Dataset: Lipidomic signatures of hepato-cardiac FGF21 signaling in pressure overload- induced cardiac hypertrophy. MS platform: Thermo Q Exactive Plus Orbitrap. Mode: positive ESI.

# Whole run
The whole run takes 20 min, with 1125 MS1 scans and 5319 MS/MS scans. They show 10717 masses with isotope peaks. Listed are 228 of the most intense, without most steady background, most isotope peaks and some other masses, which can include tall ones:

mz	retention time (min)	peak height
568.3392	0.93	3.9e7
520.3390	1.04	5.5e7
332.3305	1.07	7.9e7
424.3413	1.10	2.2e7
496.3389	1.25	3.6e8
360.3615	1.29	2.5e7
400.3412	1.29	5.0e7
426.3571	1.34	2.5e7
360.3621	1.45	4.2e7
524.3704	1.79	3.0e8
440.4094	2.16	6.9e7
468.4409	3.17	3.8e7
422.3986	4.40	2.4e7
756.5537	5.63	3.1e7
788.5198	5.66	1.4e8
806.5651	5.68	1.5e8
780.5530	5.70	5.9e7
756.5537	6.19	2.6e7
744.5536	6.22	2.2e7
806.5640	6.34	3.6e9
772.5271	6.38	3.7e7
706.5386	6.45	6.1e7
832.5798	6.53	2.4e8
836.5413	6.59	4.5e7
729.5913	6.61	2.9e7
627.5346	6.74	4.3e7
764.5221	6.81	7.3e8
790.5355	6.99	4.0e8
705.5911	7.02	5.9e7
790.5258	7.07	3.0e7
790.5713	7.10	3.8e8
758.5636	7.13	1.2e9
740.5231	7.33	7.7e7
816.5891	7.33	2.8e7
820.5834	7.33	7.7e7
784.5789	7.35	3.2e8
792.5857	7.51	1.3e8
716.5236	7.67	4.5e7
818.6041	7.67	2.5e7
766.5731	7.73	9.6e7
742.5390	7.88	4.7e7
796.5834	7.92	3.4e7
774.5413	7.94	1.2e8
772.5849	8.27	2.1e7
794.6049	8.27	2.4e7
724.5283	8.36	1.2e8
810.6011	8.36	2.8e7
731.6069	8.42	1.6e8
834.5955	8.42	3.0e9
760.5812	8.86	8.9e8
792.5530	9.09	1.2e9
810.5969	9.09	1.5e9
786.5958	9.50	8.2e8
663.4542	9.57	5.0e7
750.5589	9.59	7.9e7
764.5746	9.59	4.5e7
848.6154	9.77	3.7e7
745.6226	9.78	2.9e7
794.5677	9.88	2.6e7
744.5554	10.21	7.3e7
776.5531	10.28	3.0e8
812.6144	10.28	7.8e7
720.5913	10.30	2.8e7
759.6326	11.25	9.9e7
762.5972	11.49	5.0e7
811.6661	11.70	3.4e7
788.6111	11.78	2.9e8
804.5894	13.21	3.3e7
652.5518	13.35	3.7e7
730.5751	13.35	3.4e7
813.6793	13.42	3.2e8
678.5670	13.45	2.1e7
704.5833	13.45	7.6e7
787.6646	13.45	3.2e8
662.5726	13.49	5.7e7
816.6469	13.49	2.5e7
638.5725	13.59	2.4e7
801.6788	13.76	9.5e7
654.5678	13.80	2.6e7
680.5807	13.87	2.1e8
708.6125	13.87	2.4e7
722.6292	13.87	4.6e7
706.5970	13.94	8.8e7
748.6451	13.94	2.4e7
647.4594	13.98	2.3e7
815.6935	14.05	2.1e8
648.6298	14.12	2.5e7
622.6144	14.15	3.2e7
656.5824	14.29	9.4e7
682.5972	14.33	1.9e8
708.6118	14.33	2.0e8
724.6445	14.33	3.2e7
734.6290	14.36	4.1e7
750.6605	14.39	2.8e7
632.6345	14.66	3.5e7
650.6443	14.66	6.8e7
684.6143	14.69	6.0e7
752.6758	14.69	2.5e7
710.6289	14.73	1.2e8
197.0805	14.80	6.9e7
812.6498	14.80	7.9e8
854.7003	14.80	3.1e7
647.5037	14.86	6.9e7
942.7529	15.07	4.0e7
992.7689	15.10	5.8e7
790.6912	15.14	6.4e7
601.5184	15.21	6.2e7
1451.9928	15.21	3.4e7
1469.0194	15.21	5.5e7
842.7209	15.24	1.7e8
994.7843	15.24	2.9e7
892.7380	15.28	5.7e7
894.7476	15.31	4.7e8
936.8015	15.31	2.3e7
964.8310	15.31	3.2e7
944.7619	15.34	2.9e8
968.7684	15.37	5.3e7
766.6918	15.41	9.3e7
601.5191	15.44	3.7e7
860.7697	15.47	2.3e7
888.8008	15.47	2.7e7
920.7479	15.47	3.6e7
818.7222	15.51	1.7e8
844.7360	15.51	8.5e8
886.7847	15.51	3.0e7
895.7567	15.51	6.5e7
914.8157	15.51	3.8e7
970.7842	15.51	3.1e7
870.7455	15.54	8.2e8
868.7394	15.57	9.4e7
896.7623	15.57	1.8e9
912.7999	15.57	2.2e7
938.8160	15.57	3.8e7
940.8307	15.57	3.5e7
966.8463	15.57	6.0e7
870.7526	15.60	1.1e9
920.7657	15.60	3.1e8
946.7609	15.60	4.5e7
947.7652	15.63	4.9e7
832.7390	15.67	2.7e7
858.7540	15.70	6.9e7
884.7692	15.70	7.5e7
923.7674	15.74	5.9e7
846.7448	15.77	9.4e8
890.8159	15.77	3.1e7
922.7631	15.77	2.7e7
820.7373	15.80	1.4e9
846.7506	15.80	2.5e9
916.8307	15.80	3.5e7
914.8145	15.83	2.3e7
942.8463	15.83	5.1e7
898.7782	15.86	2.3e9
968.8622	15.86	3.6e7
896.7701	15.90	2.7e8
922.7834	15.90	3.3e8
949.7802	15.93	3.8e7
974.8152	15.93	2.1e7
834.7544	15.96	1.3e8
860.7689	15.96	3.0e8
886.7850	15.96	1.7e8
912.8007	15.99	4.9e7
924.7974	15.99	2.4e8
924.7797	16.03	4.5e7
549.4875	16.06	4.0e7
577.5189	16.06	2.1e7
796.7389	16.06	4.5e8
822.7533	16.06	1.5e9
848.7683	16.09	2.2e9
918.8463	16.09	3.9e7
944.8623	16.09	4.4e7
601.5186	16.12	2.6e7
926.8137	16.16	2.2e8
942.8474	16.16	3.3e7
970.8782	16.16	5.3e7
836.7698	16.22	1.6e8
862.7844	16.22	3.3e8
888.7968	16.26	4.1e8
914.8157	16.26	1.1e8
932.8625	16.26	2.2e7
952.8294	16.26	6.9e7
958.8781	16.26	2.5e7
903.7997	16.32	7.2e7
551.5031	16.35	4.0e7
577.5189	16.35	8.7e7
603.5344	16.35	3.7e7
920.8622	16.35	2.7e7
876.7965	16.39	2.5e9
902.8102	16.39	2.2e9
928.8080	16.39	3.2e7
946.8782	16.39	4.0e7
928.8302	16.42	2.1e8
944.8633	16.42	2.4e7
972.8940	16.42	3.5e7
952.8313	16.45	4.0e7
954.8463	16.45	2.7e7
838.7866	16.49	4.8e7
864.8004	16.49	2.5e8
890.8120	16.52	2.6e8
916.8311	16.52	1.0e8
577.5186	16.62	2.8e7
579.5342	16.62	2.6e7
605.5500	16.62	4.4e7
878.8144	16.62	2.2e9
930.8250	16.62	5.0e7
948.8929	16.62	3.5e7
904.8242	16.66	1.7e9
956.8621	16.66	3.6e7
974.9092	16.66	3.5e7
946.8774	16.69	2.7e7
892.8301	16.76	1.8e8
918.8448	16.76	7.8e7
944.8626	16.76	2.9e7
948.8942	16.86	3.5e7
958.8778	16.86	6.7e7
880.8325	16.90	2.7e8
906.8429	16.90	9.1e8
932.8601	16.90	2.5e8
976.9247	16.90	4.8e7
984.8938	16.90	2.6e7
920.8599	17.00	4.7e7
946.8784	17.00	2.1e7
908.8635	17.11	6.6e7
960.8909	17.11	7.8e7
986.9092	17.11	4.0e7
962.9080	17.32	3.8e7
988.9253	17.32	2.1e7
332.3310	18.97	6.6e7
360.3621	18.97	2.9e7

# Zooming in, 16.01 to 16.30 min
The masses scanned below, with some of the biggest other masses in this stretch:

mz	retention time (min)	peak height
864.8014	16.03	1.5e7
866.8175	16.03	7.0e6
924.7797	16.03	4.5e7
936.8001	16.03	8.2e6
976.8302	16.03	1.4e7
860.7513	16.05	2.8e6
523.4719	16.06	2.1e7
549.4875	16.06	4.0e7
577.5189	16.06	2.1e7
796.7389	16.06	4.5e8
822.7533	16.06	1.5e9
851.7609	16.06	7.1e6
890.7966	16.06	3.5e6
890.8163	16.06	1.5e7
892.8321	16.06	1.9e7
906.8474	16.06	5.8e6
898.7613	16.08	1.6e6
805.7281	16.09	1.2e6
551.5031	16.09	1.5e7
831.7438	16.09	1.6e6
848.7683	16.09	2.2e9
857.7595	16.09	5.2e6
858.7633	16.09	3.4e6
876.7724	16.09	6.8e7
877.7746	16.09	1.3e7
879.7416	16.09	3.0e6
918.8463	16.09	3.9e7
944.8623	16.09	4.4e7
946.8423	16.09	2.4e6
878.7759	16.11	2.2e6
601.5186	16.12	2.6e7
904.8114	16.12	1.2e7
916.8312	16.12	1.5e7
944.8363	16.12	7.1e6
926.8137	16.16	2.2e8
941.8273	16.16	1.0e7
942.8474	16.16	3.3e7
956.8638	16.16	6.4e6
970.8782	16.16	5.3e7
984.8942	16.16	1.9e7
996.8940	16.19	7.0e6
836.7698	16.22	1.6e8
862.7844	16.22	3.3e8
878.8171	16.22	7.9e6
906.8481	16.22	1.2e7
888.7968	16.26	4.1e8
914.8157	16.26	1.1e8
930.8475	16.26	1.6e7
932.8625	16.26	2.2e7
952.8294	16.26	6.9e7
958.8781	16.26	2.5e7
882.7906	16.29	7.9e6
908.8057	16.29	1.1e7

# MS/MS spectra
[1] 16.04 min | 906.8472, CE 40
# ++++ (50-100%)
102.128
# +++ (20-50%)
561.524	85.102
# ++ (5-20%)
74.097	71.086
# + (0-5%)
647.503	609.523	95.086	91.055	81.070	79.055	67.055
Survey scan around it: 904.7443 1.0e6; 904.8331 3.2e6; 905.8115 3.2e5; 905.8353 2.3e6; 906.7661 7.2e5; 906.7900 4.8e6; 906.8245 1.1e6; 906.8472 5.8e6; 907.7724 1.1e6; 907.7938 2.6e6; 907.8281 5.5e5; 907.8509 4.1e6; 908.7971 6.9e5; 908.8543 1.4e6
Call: Best ion formula, uncertain: C57H112NO6+. Estimated probability 0.84. Class: Glycerolipids. The spectrum may be mixed.
Peak formulas, by exact mass:
67.055: C5H7+
71.086: C5H11+
85.102: C6H13+
561.524: C37H69O3+

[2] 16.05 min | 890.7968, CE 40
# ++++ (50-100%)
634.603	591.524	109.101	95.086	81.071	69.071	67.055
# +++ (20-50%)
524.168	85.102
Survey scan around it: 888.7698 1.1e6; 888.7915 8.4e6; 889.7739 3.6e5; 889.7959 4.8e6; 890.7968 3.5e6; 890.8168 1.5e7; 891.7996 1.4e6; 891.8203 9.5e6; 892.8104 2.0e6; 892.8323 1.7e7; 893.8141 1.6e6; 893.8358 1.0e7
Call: Ion formula C56H106NO6+; adduct and structure open. Estimated probability 0.92. Class: Glycerolipids. The selected precursor is its M+2 isotope peak. The spectrum may be mixed.

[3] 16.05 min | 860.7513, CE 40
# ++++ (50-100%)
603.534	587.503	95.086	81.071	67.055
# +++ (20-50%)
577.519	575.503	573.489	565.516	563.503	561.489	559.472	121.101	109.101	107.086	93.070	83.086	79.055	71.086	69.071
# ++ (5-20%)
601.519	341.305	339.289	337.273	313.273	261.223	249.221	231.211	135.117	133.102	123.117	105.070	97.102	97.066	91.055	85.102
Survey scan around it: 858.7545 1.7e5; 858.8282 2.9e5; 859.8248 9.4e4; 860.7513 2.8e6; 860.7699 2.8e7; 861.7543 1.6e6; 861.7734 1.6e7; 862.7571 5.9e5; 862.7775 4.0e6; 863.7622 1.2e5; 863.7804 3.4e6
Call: By mass alone: 135.117 C10H15+, 133.102 C10H13+, 123.117 C9H15+, 121.101 C9H13+, 109.101 C8H13+, 107.086 C8H11+, 105.070 C8H9+, 97.102 C7H13+, 97.066 C6H9O+, 95.086 C7H11+, 93.070 C7H9+, 91.055 C7H7+, 85.102 C6H13+, 83.086 C6H11+, 81.071 C6H9+, 79.055 C6H7+, 71.086 C5H11+, 69.071 C5H9+, 67.055 C5H7+. The spectrum may be mixed.

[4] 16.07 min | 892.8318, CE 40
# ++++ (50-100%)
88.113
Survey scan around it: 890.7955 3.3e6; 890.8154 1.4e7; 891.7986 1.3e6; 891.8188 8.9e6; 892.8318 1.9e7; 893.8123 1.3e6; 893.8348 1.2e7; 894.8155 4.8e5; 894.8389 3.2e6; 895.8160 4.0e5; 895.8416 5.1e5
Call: Best ion formula, uncertain: C56H110NO6+. A better scan would help confirm this. Estimated probability 0.85.

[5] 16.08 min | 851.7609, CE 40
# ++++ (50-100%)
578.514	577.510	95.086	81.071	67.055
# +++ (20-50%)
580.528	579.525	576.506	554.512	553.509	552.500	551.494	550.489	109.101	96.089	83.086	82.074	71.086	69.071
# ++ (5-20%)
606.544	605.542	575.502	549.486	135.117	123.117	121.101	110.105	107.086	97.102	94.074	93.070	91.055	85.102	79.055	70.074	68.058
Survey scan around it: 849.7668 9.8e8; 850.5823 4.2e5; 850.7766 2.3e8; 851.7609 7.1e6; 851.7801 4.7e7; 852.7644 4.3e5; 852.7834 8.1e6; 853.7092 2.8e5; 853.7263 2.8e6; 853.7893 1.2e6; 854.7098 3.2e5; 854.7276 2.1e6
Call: By mass alone: 135.117 C10H15+, 123.117 C9H15+, 121.101 C9H13+, 109.101 C8H13+, 107.086 C8H11+, 97.102 C7H13+, 95.086 C7H11+, 93.070 C7H9+, 91.055 C7H7+, 85.102 C6H13+, 83.086 C6H11+, 81.071 C6H9+, 79.055 C6H7+, 71.086 C5H11+, 69.071 C5H9+, 67.055 C5H7+. The spectrum may be mixed.

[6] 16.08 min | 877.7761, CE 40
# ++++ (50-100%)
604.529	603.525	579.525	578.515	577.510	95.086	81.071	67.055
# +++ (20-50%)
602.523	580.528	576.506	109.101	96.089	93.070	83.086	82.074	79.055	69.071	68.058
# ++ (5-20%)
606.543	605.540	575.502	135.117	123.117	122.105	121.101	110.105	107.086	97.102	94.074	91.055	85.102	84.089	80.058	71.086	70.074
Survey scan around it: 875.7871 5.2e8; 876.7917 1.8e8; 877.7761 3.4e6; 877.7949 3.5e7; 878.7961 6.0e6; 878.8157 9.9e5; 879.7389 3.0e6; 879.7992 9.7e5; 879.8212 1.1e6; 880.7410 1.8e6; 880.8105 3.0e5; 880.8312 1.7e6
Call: By mass alone: 135.117 C10H15+, 123.117 C9H15+, 121.101 C9H13+, 109.101 C8H13+, 107.086 C8H11+, 97.102 C7H13+, 95.086 C7H11+, 93.070 C7H9+, 91.055 C7H7+, 85.102 C6H13+, 83.086 C6H11+, 81.071 C6H9+, 79.055 C6H7+, 71.086 C5H11+, 69.071 C5H9+, 67.055 C5H7+. The spectrum may be mixed.

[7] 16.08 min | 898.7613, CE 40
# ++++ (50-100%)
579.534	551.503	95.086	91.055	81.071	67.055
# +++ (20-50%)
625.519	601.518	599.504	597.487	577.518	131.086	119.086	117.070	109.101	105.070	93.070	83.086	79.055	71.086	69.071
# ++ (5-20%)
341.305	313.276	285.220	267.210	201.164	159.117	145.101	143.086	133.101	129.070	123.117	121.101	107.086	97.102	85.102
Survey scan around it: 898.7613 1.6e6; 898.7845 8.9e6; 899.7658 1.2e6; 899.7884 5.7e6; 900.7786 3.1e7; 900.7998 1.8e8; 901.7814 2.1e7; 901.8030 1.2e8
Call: By mass alone: 159.117 C12H15+, 145.101 C11H13+, 143.086 C11H11+, 133.101 C10H13+, 131.086 C10H11+, 129.070 C10H9+, 123.117 C9H15+, 121.101 C9H13+, 119.086 C9H11+, 117.070 C9H9+, 109.101 C8H13+, 107.086 C8H11+, 105.070 C8H9+, 97.102 C7H13+, 95.086 C7H11+, 93.070 C7H9+, 91.055 C7H7+, 85.102 C6H13+, 83.086 C6H11+, 81.071 C6H9+, 79.055 C6H7+, 71.086 C5H11+, 69.071 C5H9+, 67.055 C5H7+. Possible markers: 91.055 (benzyl or tropylium). The spectrum may be mixed.

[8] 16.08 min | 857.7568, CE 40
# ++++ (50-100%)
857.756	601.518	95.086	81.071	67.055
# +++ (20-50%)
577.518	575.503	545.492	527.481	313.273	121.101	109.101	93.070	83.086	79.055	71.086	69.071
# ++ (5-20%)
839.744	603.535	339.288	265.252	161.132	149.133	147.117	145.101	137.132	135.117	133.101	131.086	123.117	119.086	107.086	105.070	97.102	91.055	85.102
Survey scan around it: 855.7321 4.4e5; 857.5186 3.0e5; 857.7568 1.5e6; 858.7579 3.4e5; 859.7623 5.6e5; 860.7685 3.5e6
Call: By mass alone: 149.133 C11H17+, 147.117 C11H15+, 145.101 C11H13+, 137.132 C10H17+, 135.117 C10H15+, 133.101 C10H13+, 131.086 C10H11+, 123.117 C9H15+, 121.101 C9H13+, 119.086 C9H11+, 109.101 C8H13+, 107.086 C8H11+, 105.070 C8H9+, 97.102 C7H13+, 95.086 C7H11+, 93.070 C7H9+, 91.055 C7H7+, 85.102 C6H13+, 83.086 C6H11+, 81.071 C6H9+, 79.055 C6H7+, 71.086 C5H11+, 69.071 C5H9+, 67.055 C5H7+. Possible markers: 91.055 (benzyl or tropylium).

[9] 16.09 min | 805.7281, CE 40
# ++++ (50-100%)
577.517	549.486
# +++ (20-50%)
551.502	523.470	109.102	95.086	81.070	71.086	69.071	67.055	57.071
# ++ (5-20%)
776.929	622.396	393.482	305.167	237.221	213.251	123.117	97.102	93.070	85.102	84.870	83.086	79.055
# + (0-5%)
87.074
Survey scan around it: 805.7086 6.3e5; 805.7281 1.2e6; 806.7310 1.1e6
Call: Best ion formula, uncertain: C51H97O6+.
Peak formulas, by exact mass:
57.071: C4H9+
67.055: C5H7+
69.071: C5H9+
71.086: C5H11+
79.055: C6H7+
81.070: C6H9+
83.086: C6H11+
85.102: C6H13+
93.070: C7H9+
95.086: C7H11+
97.102: C7H13+
109.102: C8H13+
123.117: C9H15+
237.221: C16H29O+
549.486: C35H65O4+
551.502: C35H67O4+

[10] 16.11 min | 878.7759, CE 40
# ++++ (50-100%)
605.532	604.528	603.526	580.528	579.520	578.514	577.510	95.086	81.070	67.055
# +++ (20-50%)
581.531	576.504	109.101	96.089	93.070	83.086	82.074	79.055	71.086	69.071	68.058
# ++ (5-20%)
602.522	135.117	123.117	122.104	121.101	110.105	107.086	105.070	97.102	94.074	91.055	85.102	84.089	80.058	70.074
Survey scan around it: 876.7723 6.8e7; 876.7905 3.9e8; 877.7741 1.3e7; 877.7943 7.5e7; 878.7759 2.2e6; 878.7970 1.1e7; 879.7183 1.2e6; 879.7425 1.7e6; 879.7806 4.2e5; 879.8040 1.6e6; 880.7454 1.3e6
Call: By mass alone: 135.117 C10H15+, 123.117 C9H15+, 121.101 C9H13+, 109.101 C8H13+, 107.086 C8H11+, 105.070 C8H9+, 97.102 C7H13+, 95.086 C7H11+, 93.070 C7H9+, 91.055 C7H7+, 85.102 C6H13+, 83.086 C6H11+, 81.070 C6H9+, 79.055 C6H7+, 71.086 C5H11+, 69.071 C5H9+, 67.055 C5H7+. The spectrum may be mixed.

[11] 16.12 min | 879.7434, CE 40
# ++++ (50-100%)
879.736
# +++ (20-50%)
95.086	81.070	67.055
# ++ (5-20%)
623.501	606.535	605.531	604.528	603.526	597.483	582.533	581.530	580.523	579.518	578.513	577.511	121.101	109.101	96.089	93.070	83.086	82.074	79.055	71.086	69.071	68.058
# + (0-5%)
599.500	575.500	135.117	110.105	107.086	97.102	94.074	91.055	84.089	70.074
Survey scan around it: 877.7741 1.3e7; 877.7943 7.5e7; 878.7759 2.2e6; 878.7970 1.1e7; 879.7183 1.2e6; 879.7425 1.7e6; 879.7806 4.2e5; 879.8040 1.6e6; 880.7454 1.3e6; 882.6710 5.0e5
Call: By mass alone: 135.117 C10H15+, 121.101 C9H13+, 109.101 C8H13+, 107.086 C8H11+, 97.102 C7H13+, 95.086 C7H11+, 93.070 C7H9+, 91.055 C7H7+, 83.086 C6H11+, 81.070 C6H9+, 79.055 C6H7+, 71.086 C5H11+, 69.071 C5H9+, 67.055 C5H7+. The spectrum may be mixed.

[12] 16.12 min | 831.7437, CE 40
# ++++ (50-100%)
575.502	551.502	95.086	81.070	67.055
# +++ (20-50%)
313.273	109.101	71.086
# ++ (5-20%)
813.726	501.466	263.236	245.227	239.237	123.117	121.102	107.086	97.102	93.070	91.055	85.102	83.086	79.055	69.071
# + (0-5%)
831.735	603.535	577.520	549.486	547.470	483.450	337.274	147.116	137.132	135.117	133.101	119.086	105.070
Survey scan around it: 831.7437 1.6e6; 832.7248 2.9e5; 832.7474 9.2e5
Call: Best ion formula, uncertain: C53H99O6+.
Peak formulas, by exact mass:
67.055: C5H7+
69.071: C5H9+
71.086: C5H11+
79.055: C6H7+
81.070: C6H9+
83.086: C6H11+
85.102: C6H13+
91.055: C7H7+
93.070: C7H9+
95.086: C7H11+
97.102: C7H13+
105.070: C8H9+
107.086: C8H11+
109.101: C8H13+
121.102: C9H13+
123.117: C9H15+
135.117: C10H15+
239.237: C16H31O+
245.227: C18H29+
263.236: C18H31O+
313.273: C19H37O3+
501.466: C34H61O2+
551.502: C35H67O4+
575.502: C37H67O4+
603.535: C39H71O4+

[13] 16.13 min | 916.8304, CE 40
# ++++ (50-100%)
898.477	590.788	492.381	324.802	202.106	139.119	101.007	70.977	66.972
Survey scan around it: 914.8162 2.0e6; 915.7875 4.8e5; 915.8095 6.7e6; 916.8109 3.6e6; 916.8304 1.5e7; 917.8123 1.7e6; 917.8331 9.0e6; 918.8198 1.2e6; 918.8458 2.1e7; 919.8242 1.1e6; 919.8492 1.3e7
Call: Best ion formula, uncertain: C58H110NO6+. A better scan would help confirm this. Much of the strong signal is not assigned to this ion.

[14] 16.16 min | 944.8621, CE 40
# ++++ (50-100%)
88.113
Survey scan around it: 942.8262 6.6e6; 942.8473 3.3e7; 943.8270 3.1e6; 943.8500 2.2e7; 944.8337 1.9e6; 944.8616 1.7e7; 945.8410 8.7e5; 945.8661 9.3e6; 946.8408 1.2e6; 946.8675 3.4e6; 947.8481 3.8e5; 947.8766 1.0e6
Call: Best ion formula, uncertain: C60H114NO6+. A better scan would help confirm this. Estimated probability 0.79.

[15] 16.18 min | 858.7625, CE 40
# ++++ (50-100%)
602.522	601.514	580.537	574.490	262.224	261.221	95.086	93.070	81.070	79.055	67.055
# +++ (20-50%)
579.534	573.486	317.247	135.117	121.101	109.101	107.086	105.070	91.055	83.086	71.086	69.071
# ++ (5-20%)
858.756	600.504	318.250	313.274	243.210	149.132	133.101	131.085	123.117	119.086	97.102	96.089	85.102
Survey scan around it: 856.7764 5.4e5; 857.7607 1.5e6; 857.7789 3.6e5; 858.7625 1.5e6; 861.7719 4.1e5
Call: By mass alone: 149.132 C11H17+, 135.117 C10H15+, 133.101 C10H13+, 131.085 C10H11+, 123.117 C9H15+, 121.101 C9H13+, 119.086 C9H11+, 109.101 C8H13+, 107.086 C8H11+, 105.070 C8H9+, 97.102 C7H13+, 95.086 C7H11+, 93.070 C7H9+, 91.055 C7H7+, 85.102 C6H13+, 83.086 C6H11+, 81.070 C6H9+, 79.055 C6H7+, 71.086 C5H11+, 69.071 C5H9+, 67.055 C5H7+. Possible markers: 91.055 (benzyl or tropylium).

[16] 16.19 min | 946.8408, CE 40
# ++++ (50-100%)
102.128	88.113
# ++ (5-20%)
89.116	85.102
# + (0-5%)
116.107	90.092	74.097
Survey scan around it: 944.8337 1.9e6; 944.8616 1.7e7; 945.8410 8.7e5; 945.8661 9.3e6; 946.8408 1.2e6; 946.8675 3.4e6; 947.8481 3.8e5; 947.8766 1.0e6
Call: By mass alone: 102.128 C6H16N+, 88.113 C5H14N+, 85.102 C6H13+. The spectrum may be mixed.

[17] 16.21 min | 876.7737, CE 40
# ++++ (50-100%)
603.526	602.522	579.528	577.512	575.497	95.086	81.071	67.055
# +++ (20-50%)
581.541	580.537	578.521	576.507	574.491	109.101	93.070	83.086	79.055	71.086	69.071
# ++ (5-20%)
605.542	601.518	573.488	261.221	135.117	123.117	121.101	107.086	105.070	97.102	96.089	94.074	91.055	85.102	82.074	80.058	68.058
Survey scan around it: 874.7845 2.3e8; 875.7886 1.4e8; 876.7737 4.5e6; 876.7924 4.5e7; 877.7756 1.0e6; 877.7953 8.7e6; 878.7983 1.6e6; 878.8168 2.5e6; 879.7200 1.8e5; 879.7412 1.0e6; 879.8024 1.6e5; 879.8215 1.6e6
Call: By mass alone: 135.117 C10H15+, 123.117 C9H15+, 121.101 C9H13+, 109.101 C8H13+, 107.086 C8H11+, 105.070 C8H9+, 97.102 C7H13+, 95.086 C7H11+, 93.070 C7H9+, 91.055 C7H7+, 85.102 C6H13+, 83.086 C6H11+, 81.071 C6H9+, 79.055 C6H7+, 71.086 C5H11+, 69.071 C5H9+, 67.055 C5H7+. Possible markers: 91.055 (benzyl or tropylium). The spectrum may be mixed.

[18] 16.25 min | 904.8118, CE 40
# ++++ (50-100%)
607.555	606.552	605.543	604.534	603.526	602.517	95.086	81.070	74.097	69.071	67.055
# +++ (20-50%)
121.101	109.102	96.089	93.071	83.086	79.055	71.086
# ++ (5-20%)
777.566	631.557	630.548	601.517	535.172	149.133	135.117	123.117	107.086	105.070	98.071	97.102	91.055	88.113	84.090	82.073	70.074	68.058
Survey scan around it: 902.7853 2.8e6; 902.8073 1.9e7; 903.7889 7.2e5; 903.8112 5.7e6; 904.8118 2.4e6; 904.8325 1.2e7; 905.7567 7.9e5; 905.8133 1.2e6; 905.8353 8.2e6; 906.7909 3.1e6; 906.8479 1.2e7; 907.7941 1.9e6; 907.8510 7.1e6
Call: Best ion formula, uncertain: C57H108NO6+. The selected precursor is its M+2 isotope peak. Estimated probability 0.65. The spectrum may be mixed.

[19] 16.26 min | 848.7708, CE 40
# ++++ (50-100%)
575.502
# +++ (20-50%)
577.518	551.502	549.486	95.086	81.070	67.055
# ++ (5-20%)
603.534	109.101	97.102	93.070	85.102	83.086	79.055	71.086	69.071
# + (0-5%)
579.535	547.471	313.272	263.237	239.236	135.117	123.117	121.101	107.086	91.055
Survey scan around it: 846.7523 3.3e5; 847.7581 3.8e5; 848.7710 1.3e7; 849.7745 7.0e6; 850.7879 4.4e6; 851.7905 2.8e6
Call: Level 3: TG 50:2 | C53H98O6 | [M+NH4]+.
Peak formulas, by exact mass:
67.055: C5H7+
69.071: C5H9+
71.086: C5H11+
79.055: C6H7+
81.070: C6H9+
83.086: C6H11+
85.102: C6H13+
93.070: C7H9+
95.086: C7H11+
97.102: C7H13+
109.101: C8H13+
121.101: C9H13+
547.471: C35H63O4+
549.486: C35H65O4+
551.502: C35H67O4+
575.502: C37H67O4+
577.518: C37H69O4+
603.534: C39H71O4+

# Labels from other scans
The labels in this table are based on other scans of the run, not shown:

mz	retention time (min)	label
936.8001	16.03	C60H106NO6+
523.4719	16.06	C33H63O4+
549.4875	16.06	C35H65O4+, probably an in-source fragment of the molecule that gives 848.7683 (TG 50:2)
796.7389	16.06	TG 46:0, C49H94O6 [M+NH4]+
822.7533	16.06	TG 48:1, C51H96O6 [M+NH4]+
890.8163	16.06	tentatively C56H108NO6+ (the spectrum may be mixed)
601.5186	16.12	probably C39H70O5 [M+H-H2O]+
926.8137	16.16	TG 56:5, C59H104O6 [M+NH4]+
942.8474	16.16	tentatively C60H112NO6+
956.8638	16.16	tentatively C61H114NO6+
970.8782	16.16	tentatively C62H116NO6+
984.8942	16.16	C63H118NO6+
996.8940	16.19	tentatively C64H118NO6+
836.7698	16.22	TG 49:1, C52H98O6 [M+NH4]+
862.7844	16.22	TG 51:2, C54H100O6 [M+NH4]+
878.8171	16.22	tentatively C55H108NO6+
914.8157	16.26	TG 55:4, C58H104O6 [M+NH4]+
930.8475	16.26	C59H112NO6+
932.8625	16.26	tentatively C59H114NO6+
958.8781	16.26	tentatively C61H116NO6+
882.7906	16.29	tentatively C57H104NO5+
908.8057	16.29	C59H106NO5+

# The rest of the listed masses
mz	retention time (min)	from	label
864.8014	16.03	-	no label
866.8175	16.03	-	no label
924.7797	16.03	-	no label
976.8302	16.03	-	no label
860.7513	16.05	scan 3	no label
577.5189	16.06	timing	probably an in-source fragment of the molecule that gives 848.7683 (TG 50:2)
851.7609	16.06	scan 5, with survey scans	probably an isotope peak of 848.7634
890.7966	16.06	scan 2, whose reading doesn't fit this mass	no label
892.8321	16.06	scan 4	tentatively C56H110NO6+
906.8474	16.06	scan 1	tentatively C57H112NO6+ (the spectrum may be mixed)
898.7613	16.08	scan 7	no label
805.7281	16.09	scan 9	tentatively C51H97O6+
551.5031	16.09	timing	probably an in-source fragment of the molecule that gives 848.7683 (TG 50:2)
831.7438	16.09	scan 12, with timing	probably [M+H]+ of the molecule that gives 848.7683 (TG 50:2)
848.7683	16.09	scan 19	TG 50:2, C53H98O6 [M+NH4]+
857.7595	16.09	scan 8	no label
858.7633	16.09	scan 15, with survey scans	probably an isotope peak of 857.7595
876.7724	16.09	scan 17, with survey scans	probably an isotope peak of 874.7803
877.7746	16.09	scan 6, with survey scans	probably an isotope peak of 874.7803
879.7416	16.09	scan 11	no label
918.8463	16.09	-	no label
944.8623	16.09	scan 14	tentatively C60H114NO6+
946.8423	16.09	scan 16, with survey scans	probably an isotope peak of 944.8363
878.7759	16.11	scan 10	no label
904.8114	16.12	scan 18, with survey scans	probably an isotope peak of 900.7938
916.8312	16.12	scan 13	tentatively C58H110NO6+ (the spectrum may be mixed)
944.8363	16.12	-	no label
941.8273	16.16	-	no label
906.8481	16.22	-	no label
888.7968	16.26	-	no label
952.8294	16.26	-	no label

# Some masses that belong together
- At 16.09 min, 5 masses probably come from one molecule, TG 50:2 (C53H98O6): 848.7683 [M+NH4]+, 831.7438 [M+H]+, 549.4875 fragment, 551.5031 fragment and 577.5189 fragment.